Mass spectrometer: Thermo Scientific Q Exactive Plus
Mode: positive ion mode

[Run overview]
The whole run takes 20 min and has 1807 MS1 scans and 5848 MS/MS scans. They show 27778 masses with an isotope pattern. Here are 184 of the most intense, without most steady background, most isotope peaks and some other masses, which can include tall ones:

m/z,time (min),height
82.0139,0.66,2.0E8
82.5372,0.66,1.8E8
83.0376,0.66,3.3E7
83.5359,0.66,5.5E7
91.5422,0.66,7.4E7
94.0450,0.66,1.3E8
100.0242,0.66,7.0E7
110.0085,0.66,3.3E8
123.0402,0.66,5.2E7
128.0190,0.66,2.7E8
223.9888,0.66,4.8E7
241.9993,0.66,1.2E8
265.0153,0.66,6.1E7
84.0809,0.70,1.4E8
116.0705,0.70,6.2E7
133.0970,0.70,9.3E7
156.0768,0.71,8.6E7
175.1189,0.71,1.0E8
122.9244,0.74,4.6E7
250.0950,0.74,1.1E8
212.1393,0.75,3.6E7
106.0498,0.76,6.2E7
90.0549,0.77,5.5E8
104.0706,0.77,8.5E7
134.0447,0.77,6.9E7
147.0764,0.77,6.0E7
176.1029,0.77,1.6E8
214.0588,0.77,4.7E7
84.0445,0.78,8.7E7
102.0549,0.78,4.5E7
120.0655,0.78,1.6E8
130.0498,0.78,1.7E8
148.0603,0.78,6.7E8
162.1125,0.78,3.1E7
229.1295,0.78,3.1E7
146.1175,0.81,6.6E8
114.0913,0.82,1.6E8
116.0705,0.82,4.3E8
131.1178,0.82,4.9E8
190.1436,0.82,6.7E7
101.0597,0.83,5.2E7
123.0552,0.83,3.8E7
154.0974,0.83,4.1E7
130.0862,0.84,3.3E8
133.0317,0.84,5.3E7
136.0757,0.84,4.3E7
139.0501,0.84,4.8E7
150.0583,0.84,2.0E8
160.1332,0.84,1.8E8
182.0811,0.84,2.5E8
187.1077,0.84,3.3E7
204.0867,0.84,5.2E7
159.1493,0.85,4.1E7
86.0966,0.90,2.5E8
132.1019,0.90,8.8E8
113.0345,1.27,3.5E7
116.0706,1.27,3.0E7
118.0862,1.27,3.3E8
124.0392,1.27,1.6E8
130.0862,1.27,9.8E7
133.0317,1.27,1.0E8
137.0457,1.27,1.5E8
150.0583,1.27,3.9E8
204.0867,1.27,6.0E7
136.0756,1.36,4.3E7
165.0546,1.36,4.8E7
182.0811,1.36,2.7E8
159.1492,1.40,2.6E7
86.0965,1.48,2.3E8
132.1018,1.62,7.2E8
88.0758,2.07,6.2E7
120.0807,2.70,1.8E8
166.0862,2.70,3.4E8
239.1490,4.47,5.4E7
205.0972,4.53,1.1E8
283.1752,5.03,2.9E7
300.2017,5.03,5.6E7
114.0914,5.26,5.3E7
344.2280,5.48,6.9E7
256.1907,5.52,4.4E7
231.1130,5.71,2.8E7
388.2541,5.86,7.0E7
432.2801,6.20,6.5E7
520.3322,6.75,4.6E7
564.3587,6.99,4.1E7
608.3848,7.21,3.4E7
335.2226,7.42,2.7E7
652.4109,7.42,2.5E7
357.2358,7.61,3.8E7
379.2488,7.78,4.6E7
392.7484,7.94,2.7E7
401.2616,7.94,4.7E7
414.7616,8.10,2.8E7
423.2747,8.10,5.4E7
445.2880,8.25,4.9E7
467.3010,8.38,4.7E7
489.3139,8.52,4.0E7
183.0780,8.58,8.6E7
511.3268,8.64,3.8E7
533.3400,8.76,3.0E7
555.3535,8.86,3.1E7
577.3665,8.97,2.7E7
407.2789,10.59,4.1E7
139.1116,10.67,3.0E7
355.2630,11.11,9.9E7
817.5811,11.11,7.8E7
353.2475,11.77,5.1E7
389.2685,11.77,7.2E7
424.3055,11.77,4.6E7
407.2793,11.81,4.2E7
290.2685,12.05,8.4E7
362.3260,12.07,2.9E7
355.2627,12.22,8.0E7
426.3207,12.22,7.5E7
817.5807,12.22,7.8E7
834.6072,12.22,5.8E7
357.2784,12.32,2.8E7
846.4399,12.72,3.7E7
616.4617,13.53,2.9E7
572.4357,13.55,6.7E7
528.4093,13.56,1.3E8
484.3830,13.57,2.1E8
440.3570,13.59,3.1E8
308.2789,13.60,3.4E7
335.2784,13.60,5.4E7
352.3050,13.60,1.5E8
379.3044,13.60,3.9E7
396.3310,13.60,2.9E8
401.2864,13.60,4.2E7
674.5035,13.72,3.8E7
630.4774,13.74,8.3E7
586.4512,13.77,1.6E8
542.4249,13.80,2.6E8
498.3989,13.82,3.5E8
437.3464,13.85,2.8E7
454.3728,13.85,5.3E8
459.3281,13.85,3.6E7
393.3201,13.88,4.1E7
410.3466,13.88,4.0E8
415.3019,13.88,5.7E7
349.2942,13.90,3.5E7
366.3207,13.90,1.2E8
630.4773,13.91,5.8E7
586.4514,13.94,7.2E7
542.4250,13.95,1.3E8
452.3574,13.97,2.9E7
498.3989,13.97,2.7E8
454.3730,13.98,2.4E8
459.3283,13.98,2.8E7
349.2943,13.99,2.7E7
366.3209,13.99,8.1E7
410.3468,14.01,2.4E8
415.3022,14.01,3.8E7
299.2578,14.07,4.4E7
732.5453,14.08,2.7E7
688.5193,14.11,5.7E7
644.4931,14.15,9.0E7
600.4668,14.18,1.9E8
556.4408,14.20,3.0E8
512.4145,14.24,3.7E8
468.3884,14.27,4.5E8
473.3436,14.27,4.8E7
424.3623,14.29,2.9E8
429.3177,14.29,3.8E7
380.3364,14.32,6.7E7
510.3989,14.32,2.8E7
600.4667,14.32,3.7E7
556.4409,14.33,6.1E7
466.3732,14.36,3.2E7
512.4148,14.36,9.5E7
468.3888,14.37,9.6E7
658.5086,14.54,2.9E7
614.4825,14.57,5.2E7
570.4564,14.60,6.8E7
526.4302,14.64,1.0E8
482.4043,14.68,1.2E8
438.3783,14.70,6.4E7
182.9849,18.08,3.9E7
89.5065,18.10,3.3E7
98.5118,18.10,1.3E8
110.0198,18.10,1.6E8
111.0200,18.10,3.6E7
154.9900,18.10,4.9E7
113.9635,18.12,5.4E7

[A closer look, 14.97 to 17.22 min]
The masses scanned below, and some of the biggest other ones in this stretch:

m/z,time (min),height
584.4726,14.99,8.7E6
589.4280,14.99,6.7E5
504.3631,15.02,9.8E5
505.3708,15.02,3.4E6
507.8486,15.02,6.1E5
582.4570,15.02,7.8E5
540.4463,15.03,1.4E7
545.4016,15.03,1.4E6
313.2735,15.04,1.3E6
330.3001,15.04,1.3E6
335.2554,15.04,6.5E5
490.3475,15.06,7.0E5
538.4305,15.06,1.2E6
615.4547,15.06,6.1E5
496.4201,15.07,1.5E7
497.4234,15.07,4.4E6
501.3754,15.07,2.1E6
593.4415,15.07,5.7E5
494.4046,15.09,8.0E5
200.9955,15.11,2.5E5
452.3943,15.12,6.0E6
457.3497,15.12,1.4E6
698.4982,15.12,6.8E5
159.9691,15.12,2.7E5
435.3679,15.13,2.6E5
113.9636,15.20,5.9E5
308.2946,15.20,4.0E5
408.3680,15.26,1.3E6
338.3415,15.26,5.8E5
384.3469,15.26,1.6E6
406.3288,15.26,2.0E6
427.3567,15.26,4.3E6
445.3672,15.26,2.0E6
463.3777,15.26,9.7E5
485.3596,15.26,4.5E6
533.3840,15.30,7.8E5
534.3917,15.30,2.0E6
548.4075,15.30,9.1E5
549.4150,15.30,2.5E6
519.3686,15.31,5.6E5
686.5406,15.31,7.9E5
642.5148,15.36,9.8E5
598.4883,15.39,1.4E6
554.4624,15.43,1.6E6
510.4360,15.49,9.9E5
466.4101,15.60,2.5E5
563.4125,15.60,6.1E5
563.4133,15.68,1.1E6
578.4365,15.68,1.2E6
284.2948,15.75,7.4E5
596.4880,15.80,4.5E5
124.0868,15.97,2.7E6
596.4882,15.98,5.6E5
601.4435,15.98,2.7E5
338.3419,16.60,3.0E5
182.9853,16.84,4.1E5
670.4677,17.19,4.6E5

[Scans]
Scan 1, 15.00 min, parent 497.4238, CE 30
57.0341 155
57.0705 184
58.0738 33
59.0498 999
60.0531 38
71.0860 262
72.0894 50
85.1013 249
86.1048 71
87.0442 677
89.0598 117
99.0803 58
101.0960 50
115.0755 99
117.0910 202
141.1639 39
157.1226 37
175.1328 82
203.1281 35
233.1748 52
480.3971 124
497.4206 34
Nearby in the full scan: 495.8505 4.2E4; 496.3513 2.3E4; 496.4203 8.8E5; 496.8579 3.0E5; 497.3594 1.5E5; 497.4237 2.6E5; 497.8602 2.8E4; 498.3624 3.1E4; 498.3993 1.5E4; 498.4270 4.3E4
Ion C26H58NO7+, likely [M+NH4]+ of C26H54O7; structure open. The selected precursor is its M+1 isotope peak. (p = 0.88) The spectrum may be mixed.

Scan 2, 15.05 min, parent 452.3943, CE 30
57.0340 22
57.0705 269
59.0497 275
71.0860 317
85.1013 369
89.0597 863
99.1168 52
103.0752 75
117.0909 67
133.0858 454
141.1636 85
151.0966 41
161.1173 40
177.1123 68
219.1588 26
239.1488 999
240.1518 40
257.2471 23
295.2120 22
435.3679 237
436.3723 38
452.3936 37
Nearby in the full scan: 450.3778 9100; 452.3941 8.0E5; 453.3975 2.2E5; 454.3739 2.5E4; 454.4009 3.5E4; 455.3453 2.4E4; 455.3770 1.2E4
Likely CCCCCCCCCCCCCCOCCOCCOCCOCCOCCO or a close isomer (C24H50O6, [M+NH4]+). (p = 0.72). Class: Organooxygen compounds.
Fragment ions:
- 57.0705 C4H9+
- 59.0497 C3H7O+
- 71.0860 C5H11+
- 85.1013 C6H13+
- 99.1168 C7H15+
- 103.0752 C5H11O2+
- 117.0909 C6H13O2+
- 141.1636 C10H21+
- 151.0966 C6H15O4+
- 161.1173 C8H17O3+
- 239.1488 C10H23O6+
- 435.3679 C24H51O6+
- 452.3936 precursor

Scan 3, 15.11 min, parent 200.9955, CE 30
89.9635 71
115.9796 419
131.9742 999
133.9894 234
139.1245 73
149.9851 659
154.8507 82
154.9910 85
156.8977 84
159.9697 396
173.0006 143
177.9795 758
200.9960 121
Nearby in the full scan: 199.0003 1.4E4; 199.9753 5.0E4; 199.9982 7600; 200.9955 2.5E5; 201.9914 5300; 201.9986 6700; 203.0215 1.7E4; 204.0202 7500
Likely inorganic or metal-containing ion. (p = 0.80)

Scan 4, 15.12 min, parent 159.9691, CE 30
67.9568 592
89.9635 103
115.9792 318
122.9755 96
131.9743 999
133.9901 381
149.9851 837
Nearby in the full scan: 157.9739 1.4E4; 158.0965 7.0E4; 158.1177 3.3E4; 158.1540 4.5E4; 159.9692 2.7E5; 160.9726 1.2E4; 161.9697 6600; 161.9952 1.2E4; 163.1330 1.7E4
Likely inorganic or metal-containing ion. (p = 0.80)

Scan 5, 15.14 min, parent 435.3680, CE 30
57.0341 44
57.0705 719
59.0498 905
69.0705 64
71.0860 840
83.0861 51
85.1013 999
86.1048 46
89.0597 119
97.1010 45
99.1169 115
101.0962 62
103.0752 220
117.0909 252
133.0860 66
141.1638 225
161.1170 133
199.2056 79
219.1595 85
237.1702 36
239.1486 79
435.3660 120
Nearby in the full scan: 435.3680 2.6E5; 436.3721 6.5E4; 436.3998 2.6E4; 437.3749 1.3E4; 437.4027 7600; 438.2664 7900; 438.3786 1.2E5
Elutes with scan 2, and the two masses fit one molecule, C24H50O6, as [M+NH4]+ there and [M+H]+ here. So this ion is probably C24H51O6+.
Fragment ions:
- 57.0341 C3H5O+
- 57.0705 C4H9+
- 59.0498 C3H7O+
- 69.0705 C5H9+
- 71.0860 C5H11+
- 83.0861 C6H11+
- 85.1013 C6H13+
- 97.1010 C7H13+
- 99.1169 C7H15+
- 101.0962 C6H13O+
- 103.0752 C5H11O2+
- 117.0909 C6H13O2+
- 141.1638 C10H21+
- 161.1170 C8H17O3+
- 199.2056 C13H27O+
- 219.1595 C11H23O4+
- 239.1486 C10H23O6+
- 435.3660 precursor

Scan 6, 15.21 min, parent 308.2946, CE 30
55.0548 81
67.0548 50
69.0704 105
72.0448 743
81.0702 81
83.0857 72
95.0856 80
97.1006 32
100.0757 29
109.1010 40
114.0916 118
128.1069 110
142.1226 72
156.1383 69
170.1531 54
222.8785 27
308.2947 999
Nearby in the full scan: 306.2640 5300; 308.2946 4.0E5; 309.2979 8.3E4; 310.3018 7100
Composition C20H38NO+; not identified further. (p = 1.00). Class: Fatty Acyls.
Fragment ions:
- 55.0548 C4H7+
- 67.0548 C5H7+
- 69.0704 C5H9+
- 72.0448 C3H6NO+
- 81.0702 C6H9+
- 83.0857 C6H11+
- 95.0856 C7H11+
- 97.1006 C7H13+
- 109.1010 C8H13+
- 114.0916 C6H12NO+
- 128.1069 C7H14NO+
- 142.1226 C8H16NO+
- 156.1383 C9H18NO+
- 170.1531 C10H20NO+
- 308.2947 precursor

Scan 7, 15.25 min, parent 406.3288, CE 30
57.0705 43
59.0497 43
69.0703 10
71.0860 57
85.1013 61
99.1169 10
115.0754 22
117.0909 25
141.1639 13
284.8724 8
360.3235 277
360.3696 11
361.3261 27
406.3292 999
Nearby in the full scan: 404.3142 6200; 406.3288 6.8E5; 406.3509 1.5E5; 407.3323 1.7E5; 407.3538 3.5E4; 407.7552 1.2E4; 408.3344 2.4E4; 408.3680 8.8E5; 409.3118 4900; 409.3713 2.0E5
Ion C23H45NNaO3+, likely [M+Na]+ of C23H45NO3; structure open. This ion alone may not settle the call. (p = 0.91).
Fragment ions:
- 57.0705 C4H9+
- 59.0497 C3H7O+
- 71.0860 C5H11+
- 85.1013 C6H13+
- 115.0754 C6H11O2+
- 117.0909 C6H13O2+
- 141.1639 C10H21+
- 360.3235 C22H43NNaO+
- 406.3292 precursor

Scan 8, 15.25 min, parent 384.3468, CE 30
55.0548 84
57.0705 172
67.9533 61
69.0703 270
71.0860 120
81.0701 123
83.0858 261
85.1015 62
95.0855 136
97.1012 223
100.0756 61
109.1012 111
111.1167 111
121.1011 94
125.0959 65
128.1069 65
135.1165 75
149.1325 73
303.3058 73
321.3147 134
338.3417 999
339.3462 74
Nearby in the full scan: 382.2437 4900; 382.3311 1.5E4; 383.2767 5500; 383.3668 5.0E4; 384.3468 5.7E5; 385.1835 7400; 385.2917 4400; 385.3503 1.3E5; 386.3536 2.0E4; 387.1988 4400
Elutes with scan 7, and the two masses fit one molecule, C23H45NO3, as [M+Na]+ there and [M+H]+ here. That would make the ion C23H46NO3+.
Fragment ions:
- 55.0548 C4H7+
- 57.0705 C4H9+
- 69.0703 C5H9+
- 71.0860 C5H11+
- 81.0701 C6H9+
- 83.0858 C6H11+
- 85.1015 C6H13+
- 95.0855 C7H11+
- 97.1012 C7H13+
- 100.0756 C5H10NO+
- 109.1012 C8H13+
- 111.1167 C8H15+
- 121.1011 C9H13+
- 125.0959 C8H13O+
- 128.1069 C7H14NO+
- 135.1165 C10H15+
- 149.1325 C11H17+
- 303.3058 C22H39+
- 321.3147 C22H41O+
- 338.3417 C22H44NO+

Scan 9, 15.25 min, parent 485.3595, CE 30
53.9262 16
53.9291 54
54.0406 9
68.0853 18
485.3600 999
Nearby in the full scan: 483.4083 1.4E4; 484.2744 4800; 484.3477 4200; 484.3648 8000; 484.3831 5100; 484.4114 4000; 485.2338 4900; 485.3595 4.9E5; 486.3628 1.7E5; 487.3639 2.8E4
Composition C29H50NaO4+; not identified further. This ion alone may not settle the call.

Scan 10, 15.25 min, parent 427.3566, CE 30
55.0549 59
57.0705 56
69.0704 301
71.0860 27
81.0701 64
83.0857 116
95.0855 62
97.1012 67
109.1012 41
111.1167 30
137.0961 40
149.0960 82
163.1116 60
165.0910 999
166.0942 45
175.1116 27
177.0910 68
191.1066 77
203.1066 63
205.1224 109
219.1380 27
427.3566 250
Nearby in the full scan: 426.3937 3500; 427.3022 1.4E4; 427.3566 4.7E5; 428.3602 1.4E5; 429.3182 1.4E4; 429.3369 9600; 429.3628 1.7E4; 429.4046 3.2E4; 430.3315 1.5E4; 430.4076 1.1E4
Composition C29H47O2+; not identified further. (p = 0.99). Class: Prenol lipids.
Fragment ions:
- 55.0549 C4H7+
- 57.0705 C4H9+
- 69.0704 C5H9+
- 81.0701 C6H9+
- 83.0857 C6H11+
- 95.0855 C7H11+
- 97.1012 C7H13+
- 109.1012 C8H13+
- 149.0960 C10H13O+
- 163.1116 C11H15O+
- 165.0910 C10H13O2+
- 177.0910 C11H13O2+
- 191.1066 C12H15O2+
- 203.1066 C13H15O2+
- 205.1224 C13H17O2+
- 427.3566 precursor

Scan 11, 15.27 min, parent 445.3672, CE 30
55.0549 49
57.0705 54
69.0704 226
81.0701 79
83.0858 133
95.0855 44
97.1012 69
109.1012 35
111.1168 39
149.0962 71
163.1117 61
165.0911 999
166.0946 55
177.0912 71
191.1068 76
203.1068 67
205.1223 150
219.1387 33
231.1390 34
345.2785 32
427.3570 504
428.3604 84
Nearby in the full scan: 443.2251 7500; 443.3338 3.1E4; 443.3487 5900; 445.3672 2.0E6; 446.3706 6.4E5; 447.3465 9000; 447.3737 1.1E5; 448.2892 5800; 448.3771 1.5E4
Composition C29H49O3+; not identified further. (p = 1.00). Class: Prenol lipids.
Fragment ions:
- 55.0549 C4H7+
- 57.0705 C4H9+
- 69.0704 C5H9+
- 81.0701 C6H9+
- 83.0858 C6H11+
- 95.0855 C7H11+
- 97.1012 C7H13+
- 149.0962 C10H13O+
- 163.1117 C11H15O+
- 165.0911 C10H13O2+
- 177.0912 C11H13O2+
- 191.1068 C12H15O2+
- 203.1068 C13H15O2+
- 205.1223 C13H17O2+
- 427.3570 C29H47O2+

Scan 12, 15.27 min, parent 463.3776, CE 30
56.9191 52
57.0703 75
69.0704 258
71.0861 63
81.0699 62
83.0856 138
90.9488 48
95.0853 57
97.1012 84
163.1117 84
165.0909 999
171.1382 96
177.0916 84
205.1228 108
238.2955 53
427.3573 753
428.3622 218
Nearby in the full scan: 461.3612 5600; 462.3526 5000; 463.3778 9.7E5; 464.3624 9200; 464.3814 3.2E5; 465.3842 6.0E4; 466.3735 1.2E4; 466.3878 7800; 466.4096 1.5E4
Ion C29H51O4+, likely [M+H]+ of C29H50O4; structure open. (p = 0.95). Class: Prenol lipids.
Candidates for C29H50O4 [M+H]+, with the chance of each:
- Cc1c(C)c2c(c(C)c1O)CCC(C)(CCCC(C)CCCC(C)(O)CCCC(C)(C)O)O2: 0.45
- Cc1c(C)c2c(c(C)c1O)CCC(C)(CCCC(C)CC(O)CC(C)CCCC(C)(C)O)O2: 0.07
- CC1=C(C)C(=O)C(CCC(C)(O)CCCC(C)CCCC(C)CCCC(C)CO)=C(C)C1=O: 0.04
- not listed: 0.44
Fragment ions:
- 57.0703 C4H9+
- 69.0704 C5H9+
- 71.0861 C5H11+
- 81.0699 C6H9+
- 83.0856 C6H11+
- 95.0853 C7H11+
- 97.1012 C7H13+
- 163.1117 C11H15O+
- 165.0909 C10H13O2+
- 171.1382 C10H19O2+
- 177.0916 C11H13O2+
- 205.1228 C13H17O2+
- 427.3573 C29H47O2+

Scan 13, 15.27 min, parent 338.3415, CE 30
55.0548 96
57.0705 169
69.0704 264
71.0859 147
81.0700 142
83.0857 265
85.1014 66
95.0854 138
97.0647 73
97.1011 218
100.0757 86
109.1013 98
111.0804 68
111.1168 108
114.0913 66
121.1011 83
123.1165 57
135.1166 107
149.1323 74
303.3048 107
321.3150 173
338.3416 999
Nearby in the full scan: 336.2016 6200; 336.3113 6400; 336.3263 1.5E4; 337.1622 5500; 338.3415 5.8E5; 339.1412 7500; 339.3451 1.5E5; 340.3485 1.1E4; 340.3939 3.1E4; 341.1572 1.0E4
Composition C22H44NO+; not identified further. (p = 1.00). Class: Fatty Acyls.
Fragment ions:
- 55.0548 C4H7+
- 57.0705 C4H9+
- 69.0704 C5H9+
- 71.0859 C5H11+
- 81.0700 C6H9+
- 83.0857 C6H11+
- 85.1014 C6H13+
- 95.0854 C7H11+
- 97.0647 C6H9O+
- 97.1011 C7H13+
- 100.0757 C5H10NO+
- 109.1013 C8H13+
- 111.0804 C7H11O+
- 111.1168 C8H15+
- 114.0913 C6H12NO+
- 121.1011 C9H13+
- 123.1165 C9H15+
- 135.1166 C10H15+
- 149.1323 C11H17+
- 303.3048 C22H39+
- 321.3150 C22H41O+
- 338.3416 precursor

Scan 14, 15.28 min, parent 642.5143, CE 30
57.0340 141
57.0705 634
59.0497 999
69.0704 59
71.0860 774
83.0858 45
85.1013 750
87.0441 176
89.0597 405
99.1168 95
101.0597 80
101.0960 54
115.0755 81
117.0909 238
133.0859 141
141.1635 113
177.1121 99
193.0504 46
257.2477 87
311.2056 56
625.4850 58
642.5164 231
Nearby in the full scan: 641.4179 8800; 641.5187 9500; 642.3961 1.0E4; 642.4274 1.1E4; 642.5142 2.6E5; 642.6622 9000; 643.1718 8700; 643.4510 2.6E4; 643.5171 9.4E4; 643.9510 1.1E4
Ion C33H72NO10+, likely [M+NH4]+ of C33H68O10; structure open. (p = 0.98). Class: Organooxygen compounds.
Candidates for C33H68O10 [M+NH4]+, with the chance of each:
- CCCCCCCCCCOCC(C)OCC(C)OCC(C)OCC(C)OCC(C)OCCOCCOCCOCCO (in silico): 0.21
- not listed: 0.79
Fragment ions:
- 57.0340 C3H5O+
- 57.0705 C4H9+
- 59.0497 C3H7O+
- 69.0704 C5H9+
- 71.0860 C5H11+
- 83.0858 C6H11+
- 85.1013 C6H13+
- 87.0441 C4H7O2+
- 89.0597 C4H9O2+
- 99.1168 C7H15+
- 101.0597 C5H9O2+
- 101.0960 C6H13O+
- 115.0755 C6H11O2+
- 117.0909 C6H13O2+
- 141.1635 C10H21+
- 177.1121 C8H17O4+
- 193.0504 C10H9O4+
- 257.2477 C16H33O2+
- 311.2056 C14H31O7+
- 642.5164 precursor

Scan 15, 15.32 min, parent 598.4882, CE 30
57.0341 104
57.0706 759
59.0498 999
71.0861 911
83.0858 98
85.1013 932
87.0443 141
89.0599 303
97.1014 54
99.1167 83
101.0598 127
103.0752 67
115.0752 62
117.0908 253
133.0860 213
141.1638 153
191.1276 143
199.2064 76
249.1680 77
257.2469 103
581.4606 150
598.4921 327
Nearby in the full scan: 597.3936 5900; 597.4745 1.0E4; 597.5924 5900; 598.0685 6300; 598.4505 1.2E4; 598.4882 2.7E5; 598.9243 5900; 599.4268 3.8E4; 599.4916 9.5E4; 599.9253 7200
Ion C31H68NO9+, likely [M+NH4]+ of C31H64O9; structure open. (p = 0.91). Class: Organooxygen compounds.
Candidates for C31H64O9 [M+NH4]+, with the chance of each:
- CCCCCCCCCCOCC(C)OCC(C)OCC(C)OCC(C)OCC(C)OCCOCCOCCO (in silico): 0.13
- not listed: 0.87
Fragment ions:
- 57.0341 C3H5O+
- 57.0706 C4H9+
- 59.0498 C3H7O+
- 71.0861 C5H11+
- 83.0858 C6H11+
- 85.1013 C6H13+
- 87.0443 C4H7O2+
- 97.1014 C7H13+
- 99.1167 C7H15+
- 101.0598 C5H9O2+
- 103.0752 C5H11O2+
- 115.0752 C6H11O2+
- 117.0908 C6H13O2+
- 141.1638 C10H21+
- 191.1276 C9H19O4+
- 199.2064 C13H27O+
- 257.2469 C16H33O2+
- 581.4606 C31H65O9+
- 598.4921 precursor

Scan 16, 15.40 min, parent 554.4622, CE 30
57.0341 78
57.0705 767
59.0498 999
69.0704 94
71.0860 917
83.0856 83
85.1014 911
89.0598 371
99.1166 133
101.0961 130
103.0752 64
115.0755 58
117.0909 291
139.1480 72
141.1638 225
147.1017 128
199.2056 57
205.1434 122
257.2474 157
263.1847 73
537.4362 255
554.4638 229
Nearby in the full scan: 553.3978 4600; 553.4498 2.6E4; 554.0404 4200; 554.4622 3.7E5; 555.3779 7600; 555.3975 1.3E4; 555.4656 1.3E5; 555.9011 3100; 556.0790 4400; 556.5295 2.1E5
Ion C29H64NO8+, likely [M+NH4]+ of C29H60O8; structure open. (p = 0.98). Class: Organooxygen compounds.
Candidates for C29H60O8 [M+NH4]+, with the chance of each:
- CCCCCCCCCCOCC(C)OCC(C)OCC(C)OCC(C)OCC(C)OCCOCCO (in silico): 0.22
- not listed: 0.78
Fragment ions:
- 57.0341 C3H5O+
- 57.0705 C4H9+
- 59.0498 C3H7O+
- 69.0704 C5H9+
- 71.0860 C5H11+
- 83.0856 C6H11+
- 85.1014 C6H13+
- 99.1166 C7H15+
- 101.0961 C6H13O+
- 103.0752 C5H11O2+
- 115.0755 C6H11O2+
- 117.0909 C6H13O2+
- 139.1480 C10H19+
- 141.1638 C10H21+
- 147.1017 C7H15O3+
- 199.2056 C13H27O+
- 205.1434 C10H21O4+
- 257.2474 C16H33O2+
- 263.1847 C13H27O5+
- 537.4362 C29H61O8+
- 554.4638 precursor

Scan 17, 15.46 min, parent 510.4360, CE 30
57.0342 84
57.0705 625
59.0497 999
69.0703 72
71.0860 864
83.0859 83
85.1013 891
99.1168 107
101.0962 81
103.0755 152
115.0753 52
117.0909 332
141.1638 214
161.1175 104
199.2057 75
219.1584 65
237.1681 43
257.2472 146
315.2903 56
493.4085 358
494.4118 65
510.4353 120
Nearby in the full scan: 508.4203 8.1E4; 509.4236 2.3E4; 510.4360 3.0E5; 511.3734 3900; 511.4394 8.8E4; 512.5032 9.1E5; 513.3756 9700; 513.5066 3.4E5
Ion C27H60NO7+, likely [M+NH4]+ of C27H56O7; structure open. (p = 0.98). Class: Organooxygen compounds.
Fragment ions:
- 57.0342 C3H5O+
- 57.0705 C4H9+
- 59.0497 C3H7O+
- 69.0703 C5H9+
- 71.0860 C5H11+
- 83.0859 C6H11+
- 85.1013 C6H13+
- 99.1168 C7H15+
- 101.0962 C6H13O+
- 103.0755 C5H11O2+
- 115.0753 C6H11O2+
- 117.0909 C6H13O2+
- 141.1638 C10H21+
- 161.1175 C8H17O3+
- 199.2057 C13H27O+
- 219.1584 C11H23O4+
- 257.2472 C16H33O2+
- 493.4085 C27H57O7+
- 510.4353 precursor

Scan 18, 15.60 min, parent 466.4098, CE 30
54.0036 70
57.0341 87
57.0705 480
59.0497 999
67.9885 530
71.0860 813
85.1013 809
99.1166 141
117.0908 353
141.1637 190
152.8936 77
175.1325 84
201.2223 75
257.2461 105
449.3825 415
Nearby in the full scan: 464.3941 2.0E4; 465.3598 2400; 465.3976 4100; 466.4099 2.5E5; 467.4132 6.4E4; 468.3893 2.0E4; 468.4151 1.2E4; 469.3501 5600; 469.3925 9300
Ion C25H56NO6+, likely [M+NH4]+ of C25H52O6; structure open. (p = 0.97). Class: Organooxygen compounds.
Candidates for C25H52O6 [M+NH4]+, with the chance of each:
- CCCCCCCCCCOC(C)COC(C)COC(C)COC(C)COC(C)CO: 0.17
- CCCCCCCCCCOCC(C)OCC(C)OCC(C)OCC(C)OCC(C)O (in silico): 0.16
- not listed: 0.67
Fragment ions:
- 57.0341 C3H5O+
- 57.0705 C4H9+
- 59.0497 C3H7O+
- 67.9885 C3O2+•
- 71.0860 C5H11+
- 85.1013 C6H13+
- 99.1166 C7H15+
- 117.0908 C6H13O2+
- 141.1637 C10H21+
- 175.1325 C9H19O3+
- 449.3825 C25H53O6+

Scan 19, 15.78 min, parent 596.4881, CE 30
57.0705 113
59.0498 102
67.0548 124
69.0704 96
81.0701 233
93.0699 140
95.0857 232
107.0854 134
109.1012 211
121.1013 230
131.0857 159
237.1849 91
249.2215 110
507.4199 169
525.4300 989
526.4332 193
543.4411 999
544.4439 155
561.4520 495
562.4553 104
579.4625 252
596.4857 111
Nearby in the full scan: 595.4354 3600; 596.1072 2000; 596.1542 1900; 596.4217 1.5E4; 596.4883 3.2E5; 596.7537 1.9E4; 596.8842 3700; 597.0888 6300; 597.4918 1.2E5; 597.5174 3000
Tentative composition C35H66NO6+. (p = 0.79).
Candidates for C35H62O6 [M+NH4]+, with the chance of each:
- Corossolone, CCCCCCCCCCCCC(O)C1CCC(C(O)CCCCC(=O)CCCCCCCC2=CC(C)OC2=O)O1: 0.07
- CCCCCCCCCC(O)C1CCC(C2CCC(CCCCCCCCCCC(O)CC3=CC(C)OC3=O)O2)O1: 0.05
- rollidecin C, CCCCCCCCCCCCC(O)C1CCC(C2CCC(CCCCCCCC(O)CC3=CC(C)OC3=O)O2)O1: 0.03
- not listed: 0.85
Fragment ions:
- 57.0705 C4H9+
- 59.0498 C3H7O+
- 67.0548 C5H7+
- 69.0704 C5H9+
- 81.0701 C6H9+
- 93.0699 C7H9+
- 95.0857 C7H11+
- 107.0854 C8H11+
- 109.1012 C8H13+
- 121.1013 C9H13+
- 131.0857 C10H11+
- 237.1849 C15H25O2+
- 249.2215 C17H29O+
- 507.4199 C35H55O2+
- 525.4300 C35H57O3+
- 543.4411 C35H59O4+
- 561.4520 C35H61O5+
- 579.4625 C35H63O6+
- 596.4857 precursor

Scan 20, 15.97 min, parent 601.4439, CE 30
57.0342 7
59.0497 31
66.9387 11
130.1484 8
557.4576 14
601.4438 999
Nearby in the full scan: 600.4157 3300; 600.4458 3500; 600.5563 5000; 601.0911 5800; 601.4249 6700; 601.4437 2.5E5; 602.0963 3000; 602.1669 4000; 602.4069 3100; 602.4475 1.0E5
Fragments with one fitting formula: 59.0497 C3H7O+, 57.0342 C3H5O+.

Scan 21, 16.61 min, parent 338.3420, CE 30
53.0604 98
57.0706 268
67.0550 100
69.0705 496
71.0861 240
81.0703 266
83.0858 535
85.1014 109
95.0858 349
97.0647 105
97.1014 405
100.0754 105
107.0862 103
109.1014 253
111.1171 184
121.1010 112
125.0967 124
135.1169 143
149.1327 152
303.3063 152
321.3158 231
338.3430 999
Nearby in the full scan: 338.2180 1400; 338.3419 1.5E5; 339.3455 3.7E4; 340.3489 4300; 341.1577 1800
Level 3: C22H43NO | [M+H]+ | FA 22:1 amide or isomer. The chain is known only by its carbons and double bonds. Belongs to fatty acid amide.
Fragment ions:
- 57.0706 C4H9+
- 67.0550 C5H7+
- 69.0705 C5H9+
- 71.0861 C5H11+
- 81.0703 C6H9+
- 83.0858 C6H11+
- 95.0858 C7H11+
- 97.1014 C7H13+
- 100.0754 C5H10NO+
- 107.0862 C8H11+
- 109.1014 C8H13+
- 111.1171 C8H15+
- 121.1010 C9H13+
- 125.0967 C8H13O+
- 135.1169 C10H15+
- 149.1327 C11H17+
- 321.3158 C22H41O+
- 338.3430 precursor

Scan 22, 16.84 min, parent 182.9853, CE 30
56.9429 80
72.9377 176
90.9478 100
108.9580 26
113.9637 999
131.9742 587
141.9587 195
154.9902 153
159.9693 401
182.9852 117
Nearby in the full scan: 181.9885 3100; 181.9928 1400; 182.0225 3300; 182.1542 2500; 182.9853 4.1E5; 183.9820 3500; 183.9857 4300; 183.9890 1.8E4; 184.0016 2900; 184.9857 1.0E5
Likely inorganic or metal-containing ion. (p = 0.80)

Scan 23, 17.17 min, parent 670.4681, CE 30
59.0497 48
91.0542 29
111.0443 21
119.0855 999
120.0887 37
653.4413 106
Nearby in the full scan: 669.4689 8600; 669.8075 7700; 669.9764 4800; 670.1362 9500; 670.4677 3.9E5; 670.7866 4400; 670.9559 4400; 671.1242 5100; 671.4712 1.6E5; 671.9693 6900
Tentative composition C40H64NO7+. (p = 0.77).
Fragment ions:
- 59.0497 C3H7O+
- 119.0855 C9H11+
- 653.4413 C40H61O7+

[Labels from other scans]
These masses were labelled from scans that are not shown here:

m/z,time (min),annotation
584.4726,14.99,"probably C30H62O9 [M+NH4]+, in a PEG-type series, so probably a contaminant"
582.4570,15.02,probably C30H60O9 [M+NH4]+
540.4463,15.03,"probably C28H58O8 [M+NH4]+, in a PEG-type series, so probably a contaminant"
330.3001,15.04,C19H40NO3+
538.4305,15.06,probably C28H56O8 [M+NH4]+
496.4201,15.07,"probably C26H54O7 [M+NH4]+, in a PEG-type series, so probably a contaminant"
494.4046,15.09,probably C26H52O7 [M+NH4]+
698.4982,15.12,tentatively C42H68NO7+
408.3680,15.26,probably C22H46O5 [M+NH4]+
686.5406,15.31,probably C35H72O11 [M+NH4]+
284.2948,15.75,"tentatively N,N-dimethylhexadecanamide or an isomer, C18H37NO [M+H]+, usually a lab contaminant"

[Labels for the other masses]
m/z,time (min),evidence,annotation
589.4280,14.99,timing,"probably [M+Na]+ of the molecule that gives 584.4726 (C30H62O9), in a PEG-type series, so probably a contaminant"
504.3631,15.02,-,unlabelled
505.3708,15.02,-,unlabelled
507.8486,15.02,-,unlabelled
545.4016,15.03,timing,"probably [M+Na]+ of the molecule that gives 540.4463 (C28H58O8), in a PEG-type series, so probably a contaminant"
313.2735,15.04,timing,probably [M+H]+ of the molecule that gives 330.3001 (C19H36O3)
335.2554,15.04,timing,probably [M+Na]+ of the molecule that gives 330.3001 (C19H36O3)
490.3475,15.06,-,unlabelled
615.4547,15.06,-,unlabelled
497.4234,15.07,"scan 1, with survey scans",probably an isotope peak of 496.4201
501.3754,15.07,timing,"probably [M+Na]+ of the molecule that gives 496.4201 (C26H54O7), in a PEG-type series, so probably a contaminant"
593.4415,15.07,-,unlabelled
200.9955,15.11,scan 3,probably an inorganic or metal-containing ion
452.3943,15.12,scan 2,"likely CCCCCCCCCCCCCCOCCOCCOCCOCCOCCO or an isomer, C24H50O6 [M+NH4]+, usually a lab contaminant"
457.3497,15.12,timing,"probably [M+Na]+ of the molecule that gives 452.3943 (likely CCCCCCCCCCCCCCOCCOCCOCCOCCOCCO or an isomer), usually a lab contaminant"
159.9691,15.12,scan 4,probably an inorganic or metal-containing ion
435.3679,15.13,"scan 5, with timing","probably [M+H]+ of the molecule that gives 452.3943 (likely CCCCCCCCCCCCCCOCCOCCOCCOCCOCCO or an isomer), usually a lab contaminant"
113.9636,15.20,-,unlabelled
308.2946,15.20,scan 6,C20H38NO+
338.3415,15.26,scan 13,C22H44NO+
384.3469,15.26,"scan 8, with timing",probably [M+H]+ of the molecule that gives 406.3288 (C23H45NO3)
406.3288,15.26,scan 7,probably C23H45NO3 [M+Na]+
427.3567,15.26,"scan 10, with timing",probably [M+H-2H2O]+ of the molecule that gives 463.3777 (C29H50O4)
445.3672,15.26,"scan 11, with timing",probably [M+H-H2O]+ of the molecule that gives 463.3777 (C29H50O4)
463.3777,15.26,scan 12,probably C29H50O4 [M+H]+
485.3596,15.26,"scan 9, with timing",probably [M+Na]+ of the molecule that gives 463.3777 (C29H50O4)
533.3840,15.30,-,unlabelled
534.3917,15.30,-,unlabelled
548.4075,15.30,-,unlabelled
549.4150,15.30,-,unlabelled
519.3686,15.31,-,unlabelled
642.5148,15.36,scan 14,probably C33H68O10 [M+NH4]+
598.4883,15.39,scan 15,probably C31H64O9 [M+NH4]+
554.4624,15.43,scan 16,probably C29H60O8 [M+NH4]+
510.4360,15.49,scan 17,probably C27H56O7 [M+NH4]+
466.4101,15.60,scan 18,probably C25H52O6 [M+NH4]+
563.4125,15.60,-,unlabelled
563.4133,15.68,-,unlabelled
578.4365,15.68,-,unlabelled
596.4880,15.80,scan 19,tentatively C35H66NO6+
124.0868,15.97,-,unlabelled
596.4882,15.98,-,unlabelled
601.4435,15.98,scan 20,unlabelled
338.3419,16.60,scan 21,"tentatively FA 22:1 amide or an isomer, C22H43NO [M+H]+, usually a lab contaminant"
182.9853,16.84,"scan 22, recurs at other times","probably an inorganic or metal-containing ion (perhaps background, or a peak's tail)"
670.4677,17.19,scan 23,tentatively C40H64NO7+

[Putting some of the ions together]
- At 14.99 min, 2 masses probably come from one molecule, C30H62O9, in a PEG-type series, so probably a contaminant: 584.4726 [M+NH4]+ and 589.4280 [M+Na]+.
- At 15.03 min, 2 masses probably come from one molecule, C28H58O8, in a PEG-type series, so probably a contaminant: 540.4463 [M+NH4]+ and 545.4016 [M+Na]+.
- At 15.04 min, 3 masses probably come from one molecule, C19H36O3: 330.3001 [M+NH4]+, 313.2735 [M+H]+ and 335.2554 [M+Na]+.
- At 15.07 min, 2 masses probably come from one molecule, C26H54O7, in a PEG-type series, so probably a contaminant: 496.4201 [M+NH4]+ and 501.3754 [M+Na]+.
- At 15.12 min, 3 masses probably come from one molecule, likely CCCCCCCCCCCCCCOCCOCCOCCOCCOCCO or an isomer (C24H50O6), usually a lab contaminant: 452.3943 [M+NH4]+, 435.3679 [M+H]+ and 457.3497 [M+Na]+.
- At 15.26 min, 2 masses probably come from one molecule, C23H45NO3: 406.3288 [M+Na]+ and 384.3469 [M+H]+.
- At 15.26 min, 4 masses probably come from one molecule, C29H50O4: 463.3777 [M+H]+, 485.3596 [M+Na]+, 445.3672 [M+H-H2O]+ and 427.3567 [M+H-2H2O]+.